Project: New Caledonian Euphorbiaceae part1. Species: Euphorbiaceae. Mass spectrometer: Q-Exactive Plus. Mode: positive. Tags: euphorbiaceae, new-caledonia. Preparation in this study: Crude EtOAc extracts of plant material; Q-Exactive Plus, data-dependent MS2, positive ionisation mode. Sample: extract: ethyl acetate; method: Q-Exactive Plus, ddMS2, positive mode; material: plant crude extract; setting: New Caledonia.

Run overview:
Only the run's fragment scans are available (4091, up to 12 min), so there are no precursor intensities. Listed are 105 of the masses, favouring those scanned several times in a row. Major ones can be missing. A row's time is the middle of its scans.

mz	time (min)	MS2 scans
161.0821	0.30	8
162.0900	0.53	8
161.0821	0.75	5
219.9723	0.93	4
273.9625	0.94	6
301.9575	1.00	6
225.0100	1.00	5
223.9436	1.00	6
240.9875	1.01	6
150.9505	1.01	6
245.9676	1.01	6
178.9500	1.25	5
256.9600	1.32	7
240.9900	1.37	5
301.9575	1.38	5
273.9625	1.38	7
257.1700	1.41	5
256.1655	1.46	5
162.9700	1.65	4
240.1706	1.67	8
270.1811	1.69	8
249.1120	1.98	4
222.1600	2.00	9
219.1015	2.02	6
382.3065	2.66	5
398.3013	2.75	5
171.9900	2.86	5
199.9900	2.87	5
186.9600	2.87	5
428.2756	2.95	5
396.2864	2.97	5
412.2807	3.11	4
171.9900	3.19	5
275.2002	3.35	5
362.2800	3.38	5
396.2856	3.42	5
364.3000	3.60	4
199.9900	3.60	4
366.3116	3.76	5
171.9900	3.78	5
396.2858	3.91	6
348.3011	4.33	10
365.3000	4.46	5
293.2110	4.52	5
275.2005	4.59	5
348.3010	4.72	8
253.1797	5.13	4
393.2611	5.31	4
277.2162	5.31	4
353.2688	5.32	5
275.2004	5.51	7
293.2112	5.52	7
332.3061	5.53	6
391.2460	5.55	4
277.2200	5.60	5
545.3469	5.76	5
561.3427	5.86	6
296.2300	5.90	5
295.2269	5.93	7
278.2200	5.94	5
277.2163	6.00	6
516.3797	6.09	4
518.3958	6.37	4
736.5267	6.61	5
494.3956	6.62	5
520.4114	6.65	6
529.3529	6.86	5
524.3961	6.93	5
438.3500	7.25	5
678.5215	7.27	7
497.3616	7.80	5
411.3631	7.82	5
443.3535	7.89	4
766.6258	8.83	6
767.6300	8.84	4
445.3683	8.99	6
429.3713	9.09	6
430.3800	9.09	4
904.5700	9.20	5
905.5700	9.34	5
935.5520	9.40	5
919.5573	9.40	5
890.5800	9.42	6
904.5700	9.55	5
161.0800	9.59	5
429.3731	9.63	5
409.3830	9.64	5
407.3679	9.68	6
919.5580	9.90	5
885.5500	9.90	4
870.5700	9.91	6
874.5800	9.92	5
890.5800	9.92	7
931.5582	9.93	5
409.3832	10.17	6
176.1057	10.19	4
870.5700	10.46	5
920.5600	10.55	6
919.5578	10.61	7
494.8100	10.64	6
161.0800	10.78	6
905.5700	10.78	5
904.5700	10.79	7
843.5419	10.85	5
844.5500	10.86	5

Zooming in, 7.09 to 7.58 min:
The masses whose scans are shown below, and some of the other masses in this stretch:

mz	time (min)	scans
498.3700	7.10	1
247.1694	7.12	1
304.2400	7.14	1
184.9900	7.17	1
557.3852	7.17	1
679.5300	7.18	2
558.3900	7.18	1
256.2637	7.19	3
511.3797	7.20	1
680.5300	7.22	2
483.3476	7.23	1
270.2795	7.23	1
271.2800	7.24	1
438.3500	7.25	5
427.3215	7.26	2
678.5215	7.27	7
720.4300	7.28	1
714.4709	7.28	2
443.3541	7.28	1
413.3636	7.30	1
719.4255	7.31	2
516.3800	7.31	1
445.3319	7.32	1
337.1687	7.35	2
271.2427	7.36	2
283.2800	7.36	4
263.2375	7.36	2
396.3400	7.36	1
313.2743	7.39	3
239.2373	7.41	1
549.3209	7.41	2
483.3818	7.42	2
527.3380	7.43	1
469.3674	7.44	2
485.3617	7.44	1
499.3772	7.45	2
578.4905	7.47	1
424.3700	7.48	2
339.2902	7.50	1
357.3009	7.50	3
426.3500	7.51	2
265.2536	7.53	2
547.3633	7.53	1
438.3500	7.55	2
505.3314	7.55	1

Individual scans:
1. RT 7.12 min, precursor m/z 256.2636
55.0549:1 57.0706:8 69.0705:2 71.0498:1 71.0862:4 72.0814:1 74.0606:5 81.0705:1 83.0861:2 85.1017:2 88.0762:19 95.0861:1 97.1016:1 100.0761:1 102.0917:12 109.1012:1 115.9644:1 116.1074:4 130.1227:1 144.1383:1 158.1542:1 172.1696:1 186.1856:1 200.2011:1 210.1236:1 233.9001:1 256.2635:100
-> C16H33NO, seen as [M+H]+. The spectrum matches Palmitamide, CCCCCCCCCCCCCCCC(N)=O (MSI level 2). Branching and double-bond position are not determined by this spectrum.
Peaks: 55.0549: C4H7+; 57.0706: C4H9+ (loss of C12H25NO); 69.0705: C5H9+ (loss of C11H25NO); 71.0498: C4H7O+ (loss of C12H27N); 71.0862: C5H11+ (loss of C11H23NO); 74.0606: C3H8NO+ (loss of C13H26); 81.0705: C6H9+; 83.0861: C6H11+ (loss of C10H23NO); 85.1017: C6H13+ (loss of C10H21NO); 88.0762: C4H10NO+ (loss of C12H24); 95.0861: C7H11+; 97.1016: C7H13+ (loss of C9H21NO); 100.0761: C5H10NO+ (loss of C11H24); 102.0917: C5H12NO+ (loss of C11H22); 109.1012: C8H13+; 116.1074: C6H14NO+ (loss of C10H20); 130.1227: C7H16NO+ (loss of C9H18); 144.1383: C8H18NO+ (loss of C8H16); 158.1542: C9H20NO+ (loss of C7H14); 172.1696: C10H22NO+ (loss of C6H12); 256.2635: C16H34NO+ (precursor)

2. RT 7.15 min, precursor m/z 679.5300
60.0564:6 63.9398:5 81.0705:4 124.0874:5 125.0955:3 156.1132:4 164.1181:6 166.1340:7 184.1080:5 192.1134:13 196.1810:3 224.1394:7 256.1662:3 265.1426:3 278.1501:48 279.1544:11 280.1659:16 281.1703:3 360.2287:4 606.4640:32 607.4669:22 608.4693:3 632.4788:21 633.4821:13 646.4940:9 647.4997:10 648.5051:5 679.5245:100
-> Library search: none. No formula scored well. Low-mass fragments fit 166.1340 C9H16N3+, 164.1181 C9H14N3+, 156.1132 C7H14N3O+, 81.0705 C6H9+.

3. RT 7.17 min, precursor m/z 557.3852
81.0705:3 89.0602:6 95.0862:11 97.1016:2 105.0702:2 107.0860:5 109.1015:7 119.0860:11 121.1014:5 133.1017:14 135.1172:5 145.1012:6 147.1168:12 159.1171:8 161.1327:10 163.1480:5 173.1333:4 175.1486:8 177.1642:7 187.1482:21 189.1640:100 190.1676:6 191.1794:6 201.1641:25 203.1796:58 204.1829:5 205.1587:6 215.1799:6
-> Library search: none. No formula scored well. Low-mass fragments fit 161.1327 C12H17+, 159.1171 C12H15+, 147.1168 C11H15+, 145.1012 C11H13+, 119.0860 C9H11+, 109.1015 C8H13+, 95.0862 C7H11+, 89.0602 C4H9O2+.

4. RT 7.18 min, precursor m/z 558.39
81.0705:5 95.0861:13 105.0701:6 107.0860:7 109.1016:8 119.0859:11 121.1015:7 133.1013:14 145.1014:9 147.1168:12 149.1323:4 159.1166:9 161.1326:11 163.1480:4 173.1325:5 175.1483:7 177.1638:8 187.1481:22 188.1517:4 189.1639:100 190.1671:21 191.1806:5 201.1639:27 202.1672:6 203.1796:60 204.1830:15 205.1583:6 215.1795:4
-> Tentative composition C34H53O6+. Likely class: Prenol lipids. What was isolated is the M+1 isotope of that ion.

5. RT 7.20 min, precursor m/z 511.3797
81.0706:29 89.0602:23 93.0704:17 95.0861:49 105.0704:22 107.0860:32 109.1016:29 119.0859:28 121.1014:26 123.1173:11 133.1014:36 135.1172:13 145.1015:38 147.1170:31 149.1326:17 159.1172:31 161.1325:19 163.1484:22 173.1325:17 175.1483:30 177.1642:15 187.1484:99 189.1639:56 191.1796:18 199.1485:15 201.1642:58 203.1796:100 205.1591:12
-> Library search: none. No formula scored well. Low-mass fragments fit 173.1325 C13H17+, 163.1484 C12H19+, 161.1325 C12H17+, 159.1172 C12H15+, 149.1326 C11H17+, 147.1170 C11H15+, 145.1015 C11H13+, 123.1173 C9H15+, 119.0859 C9H11+, 109.1016 C8H13+, 107.0860 C8H11+, 105.0704 C8H9+, 95.0861 C7H11+, 93.0704 C7H9+, 89.0602 C4H9O2+, 81.0706 C6H9+. Commonly read as 89.0602 (polyethylene glycol unit), though other structures fit.

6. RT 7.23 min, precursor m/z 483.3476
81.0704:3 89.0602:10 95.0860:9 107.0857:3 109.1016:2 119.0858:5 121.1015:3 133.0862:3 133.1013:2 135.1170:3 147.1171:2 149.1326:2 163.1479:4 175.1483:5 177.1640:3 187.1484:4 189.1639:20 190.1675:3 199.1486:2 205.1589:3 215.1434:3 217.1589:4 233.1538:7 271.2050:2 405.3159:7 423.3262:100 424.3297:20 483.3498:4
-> C31H46O4, [M+H]+: COC(=O)C1(C)CCC2(C)CCC3(C)C(=CC(=O)C4C5(C)CCC(=O)C(C)(C)C5CCC43C)C2C1 or an isomer (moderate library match). The spectrum does not separate it from COC(=O)C1(C)CCC2(C)CCC3(C)C(=C2C1)CC(=O)C1C2(C)CCC(=O)C(C)(C)C2CCC13C.
Peaks: 81.0704: C6H9+; 95.0860: C7H11+; 107.0857: C8H11+; 109.1016: C8H13+; 119.0858: C9H11+; 147.1171: C11H15+; 149.1326: C11H17+; 163.1479: C12H19+; 175.1483: C13H19+; 177.1640: C13H21+; 187.1484: C14H19+; 189.1639: C14H21+; 199.1486: C15H19+; 205.1589: C14H21O+; 215.1434: C15H19O+; 217.1589: C15H21O+; 233.1538: C15H21O2+; 271.2050: C19H27O+; 405.3159: C29H41O+ (loss of C2H6O3); 423.3262: C29H43O2+ (loss of C2H4O2); 483.3498: C31H47O4+ (precursor)

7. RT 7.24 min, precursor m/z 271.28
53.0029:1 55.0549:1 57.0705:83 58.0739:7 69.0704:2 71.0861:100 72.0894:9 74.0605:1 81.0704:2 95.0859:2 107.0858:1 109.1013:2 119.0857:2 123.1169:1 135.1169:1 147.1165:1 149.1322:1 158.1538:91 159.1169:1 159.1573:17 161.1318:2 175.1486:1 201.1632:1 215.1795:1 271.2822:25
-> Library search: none. No formula scored well. Low-mass fragments fit 71.0861 C5H11+, 57.0705 C4H9+.

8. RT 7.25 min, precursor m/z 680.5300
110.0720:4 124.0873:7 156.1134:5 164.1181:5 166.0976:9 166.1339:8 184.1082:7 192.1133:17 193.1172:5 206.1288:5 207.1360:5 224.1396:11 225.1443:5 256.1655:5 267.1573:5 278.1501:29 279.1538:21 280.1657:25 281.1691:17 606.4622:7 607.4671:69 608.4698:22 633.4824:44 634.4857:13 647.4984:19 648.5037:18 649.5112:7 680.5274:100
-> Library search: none. No formula scored well. Low-mass fragments fit 166.1339 C9H16N3+, 166.0976 C8H12N3O+, 164.1181 C9H14N3+, 156.1134 C7H14N3O+.

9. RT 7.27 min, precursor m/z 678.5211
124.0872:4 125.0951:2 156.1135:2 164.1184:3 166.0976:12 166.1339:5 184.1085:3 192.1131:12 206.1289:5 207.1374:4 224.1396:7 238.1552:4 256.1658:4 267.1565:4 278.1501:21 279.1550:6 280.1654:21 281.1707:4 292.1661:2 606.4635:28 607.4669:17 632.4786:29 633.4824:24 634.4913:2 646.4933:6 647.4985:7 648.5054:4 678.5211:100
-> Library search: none. No formula scored well. Low-mass fragments fit 166.1339 C9H16N3+, 166.0976 C8H12N3O+, 164.1184 C9H14N3+, 156.1135 C7H14N3O+, 124.0872 C6H10N3+.

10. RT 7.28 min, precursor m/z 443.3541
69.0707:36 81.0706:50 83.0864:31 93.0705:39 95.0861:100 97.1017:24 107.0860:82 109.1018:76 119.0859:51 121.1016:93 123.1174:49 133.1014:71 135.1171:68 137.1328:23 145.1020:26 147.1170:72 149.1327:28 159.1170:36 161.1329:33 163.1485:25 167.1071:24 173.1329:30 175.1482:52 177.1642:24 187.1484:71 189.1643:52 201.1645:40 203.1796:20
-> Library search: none. No formula scored well. Low-mass fragments fit 173.1329 C13H17+, 163.1485 C12H19+, 161.1329 C12H17+, 159.1170 C12H15+, 149.1327 C11H17+, 147.1170 C11H15+, 145.1020 C11H13+, 137.1328 C10H17+, 123.1174 C9H15+, 119.0859 C9H11+, 109.1018 C8H13+, 107.0860 C8H11+, 97.1017 C7H13+, 95.0861 C7H11+, 93.0705 C7H9+, 81.0706 C6H9+, 69.0707 C5H9+.

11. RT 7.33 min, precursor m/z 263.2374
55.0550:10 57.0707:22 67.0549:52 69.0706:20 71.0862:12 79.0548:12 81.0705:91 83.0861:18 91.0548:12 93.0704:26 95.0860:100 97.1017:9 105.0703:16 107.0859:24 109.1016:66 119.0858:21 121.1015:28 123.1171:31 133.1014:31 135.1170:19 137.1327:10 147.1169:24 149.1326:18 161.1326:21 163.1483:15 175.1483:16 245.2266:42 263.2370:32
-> 2,4,6-Tri-tert-butylphenol, C18H30O, [M+H]+, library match (level 2). SMILES CC(C)(C)c1cc(C(C)(C)C)c(O)c(C(C)(C)C)c1.
Peaks: 55.0550: C4H7+; 57.0707: C4H9+; 67.0549: C5H7+ (loss of C13H24O); 69.0706: C5H9+ (loss of C13H22O); 79.0548: C6H7+ (loss of C12H24O); 81.0705: C6H9+ (loss of C12H22O); 83.0861: C6H11+ (loss of C12H20O); 91.0548: C7H7+ (loss of C11H24O); 93.0704: C7H9+ (loss of C11H22O); 95.0860: C7H11+ (loss of C11H20O); 105.0703: C8H9+ (loss of C10H22O); 107.0859: C8H11+ (loss of C10H20O); 109.1016: C8H13+ (loss of C10H18O); 119.0858: C9H11+ (loss of C9H20O); 123.1171: C9H15+ (loss of C9H16O); 147.1169: C11H15+ (loss of C7H16O); 149.1326: C11H17+ (loss of C7H14O); 161.1326: C12H17+ (loss of C6H14O); 163.1483: C12H19+ (loss of C6H12O); 175.1483: C13H19+ (loss of C5H12O); 245.2266: C18H29+ (loss of H2O); 263.2370: C18H31O+ (precursor)

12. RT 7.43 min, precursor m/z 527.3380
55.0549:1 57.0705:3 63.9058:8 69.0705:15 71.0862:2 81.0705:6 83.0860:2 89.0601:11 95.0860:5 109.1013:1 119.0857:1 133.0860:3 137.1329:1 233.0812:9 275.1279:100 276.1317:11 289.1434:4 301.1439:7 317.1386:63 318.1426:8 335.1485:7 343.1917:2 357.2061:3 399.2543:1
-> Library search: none. No formula scored well. Low-mass fragments fit 89.0601 C4H9O2+, 81.0705 C6H9+, 69.0705 C5H9+.

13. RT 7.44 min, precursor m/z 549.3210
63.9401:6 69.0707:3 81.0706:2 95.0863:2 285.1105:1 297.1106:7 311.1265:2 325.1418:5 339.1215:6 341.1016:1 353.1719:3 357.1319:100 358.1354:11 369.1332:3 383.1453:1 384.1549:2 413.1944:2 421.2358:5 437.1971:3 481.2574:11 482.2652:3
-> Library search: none. No formula scored well.

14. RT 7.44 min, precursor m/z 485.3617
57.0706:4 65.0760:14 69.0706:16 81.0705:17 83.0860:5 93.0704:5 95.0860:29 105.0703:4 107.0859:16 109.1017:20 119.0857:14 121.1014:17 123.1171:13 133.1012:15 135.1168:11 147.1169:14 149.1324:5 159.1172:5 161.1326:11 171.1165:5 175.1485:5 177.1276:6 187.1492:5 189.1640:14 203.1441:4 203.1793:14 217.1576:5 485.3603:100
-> [M+H]+ of C31H48O4; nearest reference COC(=O)C1(C)CCC2(C)CCC3(C)C(=C2C1)CC(=O)C1C2(C)CCC(O)C(C)(C)C2CCC13C, or a close isomer. Alternative with the same formula: Methyl glycyrrhetinate (COC(=O)C1(C)CCC2(C)CCC3(C)C(=CC(=O)C4C5(C)CCC(O)C(C)(C)C5CCC43C)C2C1).
Peaks: 69.0706: C5H9+; 81.0705: C6H9+; 83.0860: C6H11+; 93.0704: C7H9+; 95.0860: C7H11+; 105.0703: C8H9+; 107.0859: C8H11+; 109.1017: C8H13+; 119.0857: C9H11+; 123.1171: C9H15+; 147.1169: C11H15+; 149.1324: C11H17+; 159.1172: C12H15+; 161.1326: C12H17+; 171.1165: C13H15+; 175.1485: C13H19+; 187.1492: C14H19+; 189.1640: C14H21+; 485.3603: C31H49O4+ (precursor)

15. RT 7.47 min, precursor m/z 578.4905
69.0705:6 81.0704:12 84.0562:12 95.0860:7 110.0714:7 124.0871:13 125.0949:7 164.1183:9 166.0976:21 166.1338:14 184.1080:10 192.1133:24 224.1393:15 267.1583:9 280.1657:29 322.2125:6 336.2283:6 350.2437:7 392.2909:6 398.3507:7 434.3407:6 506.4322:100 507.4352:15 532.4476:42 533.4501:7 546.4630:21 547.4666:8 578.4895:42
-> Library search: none. No formula scored well. Low-mass fragments fit 166.1338 C9H16N3+, 166.0976 C8H12N3O+, 164.1183 C9H14N3+, 124.0871 C6H10N3+, 110.0714 C5H8N3+, 95.0860 C7H11+, 81.0704 C6H9+, 69.0705 C5H9+.

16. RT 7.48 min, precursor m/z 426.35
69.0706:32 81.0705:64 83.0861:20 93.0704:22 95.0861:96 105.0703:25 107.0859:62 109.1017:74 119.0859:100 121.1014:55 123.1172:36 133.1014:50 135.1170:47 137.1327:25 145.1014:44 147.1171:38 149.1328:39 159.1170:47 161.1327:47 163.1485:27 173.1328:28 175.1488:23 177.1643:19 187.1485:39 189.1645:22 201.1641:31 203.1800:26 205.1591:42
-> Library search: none. No formula scored well. Low-mass fragments fit 173.1328 C13H17+, 163.1485 C12H19+, 161.1327 C12H17+, 159.1170 C12H15+, 149.1328 C11H17+, 147.1171 C11H15+, 145.1014 C11H13+, 137.1327 C10H17+, 123.1172 C9H15+, 119.0859 C9H11+, 109.1017 C8H13+, 107.0859 C8H11+, 105.0703 C8H9+, 95.0861 C7H11+, 93.0704 C7H9+, 83.0861 C6H11+, 81.0705 C6H9+, 69.0706 C5H9+.

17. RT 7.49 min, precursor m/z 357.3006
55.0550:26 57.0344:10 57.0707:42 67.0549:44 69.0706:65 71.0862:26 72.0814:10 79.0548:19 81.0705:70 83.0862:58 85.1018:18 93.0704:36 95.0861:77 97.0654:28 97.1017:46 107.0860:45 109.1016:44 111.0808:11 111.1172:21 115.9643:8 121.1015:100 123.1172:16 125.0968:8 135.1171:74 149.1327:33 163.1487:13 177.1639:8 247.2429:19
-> Lipid MG 18:1 (C21H40O4, [M+H]+), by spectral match. Double-bond position and branching are not determined.
Peaks: 55.0550: C4H7+; 57.0344: C3H5O+; 57.0707: C4H9+; 67.0549: C5H7+; 69.0706: C5H9+; 71.0862: C5H11+; 79.0548: C6H7+; 81.0705: C6H9+; 83.0862: C6H11+; 85.1018: C6H13+; 93.0704: C7H9+; 95.0861: C7H11+; 97.0654: C6H9O+; 97.1017: C7H13+; 107.0860: C8H11+; 109.1016: C8H13+; 111.0808: C7H11O+; 111.1172: C8H15+; 123.1172: C9H15+; 125.0968: C8H13O+; 149.1327: C11H17+; 163.1487: C12H19+; 177.1639: C13H21+; 247.2429: C18H31+

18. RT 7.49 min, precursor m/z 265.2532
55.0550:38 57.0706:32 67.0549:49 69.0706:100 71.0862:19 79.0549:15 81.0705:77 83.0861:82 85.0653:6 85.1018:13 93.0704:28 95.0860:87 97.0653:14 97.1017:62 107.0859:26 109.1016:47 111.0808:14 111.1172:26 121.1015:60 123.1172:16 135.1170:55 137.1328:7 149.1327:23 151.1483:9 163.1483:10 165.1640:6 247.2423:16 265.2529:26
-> Lipid FA 18:1 (C18H34O2, [M+H-H2O]+), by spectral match. Double-bond position and branching are not determined.
Peaks: 55.0550: C4H7+; 57.0706: C4H9+; 67.0549: C5H7+ (loss of C13H26O); 69.0706: C5H9+ (loss of C13H24O); 71.0862: C5H11+ (loss of C13H22O); 79.0549: C6H7+ (loss of C12H26O); 81.0705: C6H9+ (loss of C12H24O); 83.0861: C6H11+ (loss of C12H22O); 85.0653: C5H9O+ (loss of C13H24); 85.1018: C6H13+ (loss of C12H20O); 93.0704: C7H9+ (loss of C11H24O); 95.0860: C7H11+ (loss of C11H22O); 97.0653: C6H9O+ (loss of C12H24); 97.1017: C7H13+ (loss of C11H20O); 107.0859: C8H11+ (loss of C10H22O); 109.1016: C8H13+ (loss of C10H20O); 111.0808: C7H11O+ (loss of C11H22); 111.1172: C8H15+ (loss of C10H18O); 123.1172: C9H15+ (loss of C9H18O); 137.1328: C10H17+ (loss of C8H16O); 149.1327: C11H17+ (loss of C7H16O); 151.1483: C11H19+ (loss of C7H14O); 163.1483: C12H19+ (loss of C6H14O); 165.1640: C12H21+ (loss of C6H12O); 247.2423: C18H31+ (loss of H2O); 265.2529: C18H33O+ (precursor)

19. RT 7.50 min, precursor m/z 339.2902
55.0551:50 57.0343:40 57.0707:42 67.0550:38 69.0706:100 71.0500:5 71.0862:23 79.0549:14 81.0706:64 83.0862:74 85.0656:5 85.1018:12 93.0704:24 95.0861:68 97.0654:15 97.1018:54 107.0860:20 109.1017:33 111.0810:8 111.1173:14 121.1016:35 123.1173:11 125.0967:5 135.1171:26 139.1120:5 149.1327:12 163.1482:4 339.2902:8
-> Comes out with scan 17, and together they fit one molecule, C21H40O4, as [M+H]+ there and [M+H-H2O]+ here. C21H40O4, seen as [M+H-H2O]+: MG 18:1.
Peaks: 55.0551: C4H7+; 57.0343: C3H5O+; 57.0707: C4H9+; 67.0550: C5H7+; 69.0706: C5H9+; 71.0500: C4H7O+; 71.0862: C5H11+; 79.0549: C6H7+; 81.0706: C6H9+; 83.0862: C6H11+; 85.0656: C5H9O+; 85.1018: C6H13+; 93.0704: C7H9+; 95.0861: C7H11+; 97.0654: C6H9O+; 97.1018: C7H13+; 107.0860: C8H11+; 109.1017: C8H13+; 111.0810: C7H11O+; 111.1173: C8H15+; 123.1173: C9H15+; 125.0967: C8H13O+; 139.1120: C9H15O+; 149.1327: C11H17+ (loss of C10H22O3); 163.1482: C12H19+ (loss of C9H20O3); 339.2902: C21H39O3+ (precursor)

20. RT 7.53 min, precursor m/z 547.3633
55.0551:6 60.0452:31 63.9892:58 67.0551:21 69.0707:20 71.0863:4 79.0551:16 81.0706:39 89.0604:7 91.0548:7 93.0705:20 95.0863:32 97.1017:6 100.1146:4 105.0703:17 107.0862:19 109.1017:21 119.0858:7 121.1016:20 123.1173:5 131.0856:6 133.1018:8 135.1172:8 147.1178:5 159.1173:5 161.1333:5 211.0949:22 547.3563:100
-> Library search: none. No formula scored well. Low-mass fragments fit 161.1333 C12H17+, 159.1173 C12H15+, 147.1178 C11H15+, 131.0856 C10H11+, 123.1173 C9H15+, 119.0858 C9H11+, 109.1017 C8H13+, 107.0862 C8H11+, 105.0703 C8H9+, 97.1017 C7H13+, 95.0863 C7H11+, 93.0705 C7H9+, 91.0548 C7H7+, 89.0604 C4H9O2+, 81.0706 C6H9+, 79.0551 C6H7+, 71.0863 C5H11+, 69.0707 C5H9+, 67.0551 C5H7+.

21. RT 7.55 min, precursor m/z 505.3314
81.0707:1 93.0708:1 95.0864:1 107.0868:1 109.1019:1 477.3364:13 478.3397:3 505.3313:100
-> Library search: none. No formula scored well. Low-mass fragments fit 109.1019 C8H13+, 93.0708 C7H9+, 81.0707 C6H9+.

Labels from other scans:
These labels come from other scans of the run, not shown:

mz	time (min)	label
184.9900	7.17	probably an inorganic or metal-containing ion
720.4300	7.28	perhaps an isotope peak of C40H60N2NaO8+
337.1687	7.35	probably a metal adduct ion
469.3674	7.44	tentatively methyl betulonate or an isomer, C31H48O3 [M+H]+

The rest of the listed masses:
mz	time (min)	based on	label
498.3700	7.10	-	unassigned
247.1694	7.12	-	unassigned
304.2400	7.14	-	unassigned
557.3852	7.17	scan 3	unassigned
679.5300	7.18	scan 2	unassigned
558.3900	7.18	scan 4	perhaps an isotope peak of C34H53O6+
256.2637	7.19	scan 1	putatively Palmitamide or an isomer, C16H33NO [M+H]+, usually a lab contaminant
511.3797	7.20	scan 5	unassigned
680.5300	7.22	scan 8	unassigned
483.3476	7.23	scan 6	tentatively COC(=O)C1(C)CCC2(C)CCC3(C)C(=CC(=O)C4C5(C)CCC(=O)C(C)(C)C5CCC43C)C2C1 or an isomer, C31H46O4 [M+H]+
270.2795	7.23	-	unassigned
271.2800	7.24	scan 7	unassigned
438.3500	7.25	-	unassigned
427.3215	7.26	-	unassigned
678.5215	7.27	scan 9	unassigned
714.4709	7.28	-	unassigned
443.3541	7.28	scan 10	unassigned
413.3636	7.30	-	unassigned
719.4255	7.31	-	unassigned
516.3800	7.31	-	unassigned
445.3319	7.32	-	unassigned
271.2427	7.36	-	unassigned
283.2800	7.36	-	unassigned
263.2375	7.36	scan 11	putatively 2,4,6-Tri-tert-butylphenol, C18H30O [M+H]+, usually a lab contaminant
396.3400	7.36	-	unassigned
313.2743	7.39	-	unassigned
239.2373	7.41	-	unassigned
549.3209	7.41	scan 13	unassigned
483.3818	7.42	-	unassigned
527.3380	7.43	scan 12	unassigned
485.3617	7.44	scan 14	tentatively COC(=O)C1(C)CCC2(C)CCC3(C)C(=C2C1)CC(=O)C1C2(C)CCC(O)C(C)(C)C2CCC13C or an isomer, C31H48O4 [M+H]+
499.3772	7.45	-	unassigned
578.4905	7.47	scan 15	unassigned
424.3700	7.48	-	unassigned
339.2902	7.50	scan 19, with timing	probably [M+H-H2O]+ of the molecule that gives 357.3009 (putatively MG 18:1)
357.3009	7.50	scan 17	putatively MG 18:1, C21H40O4 [M+H]+
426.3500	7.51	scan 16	unassigned
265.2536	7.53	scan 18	putatively FA 18:1, C18H34O2 [M+H-H2O]+
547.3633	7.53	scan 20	unassigned
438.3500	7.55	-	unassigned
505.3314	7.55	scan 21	unassigned

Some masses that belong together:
- At 7.50 min, 2 masses probably come from one molecule, putatively MG 18:1 (C21H40O4): 357.3009 [M+H]+ and 339.2902 [M+H-H2O]+.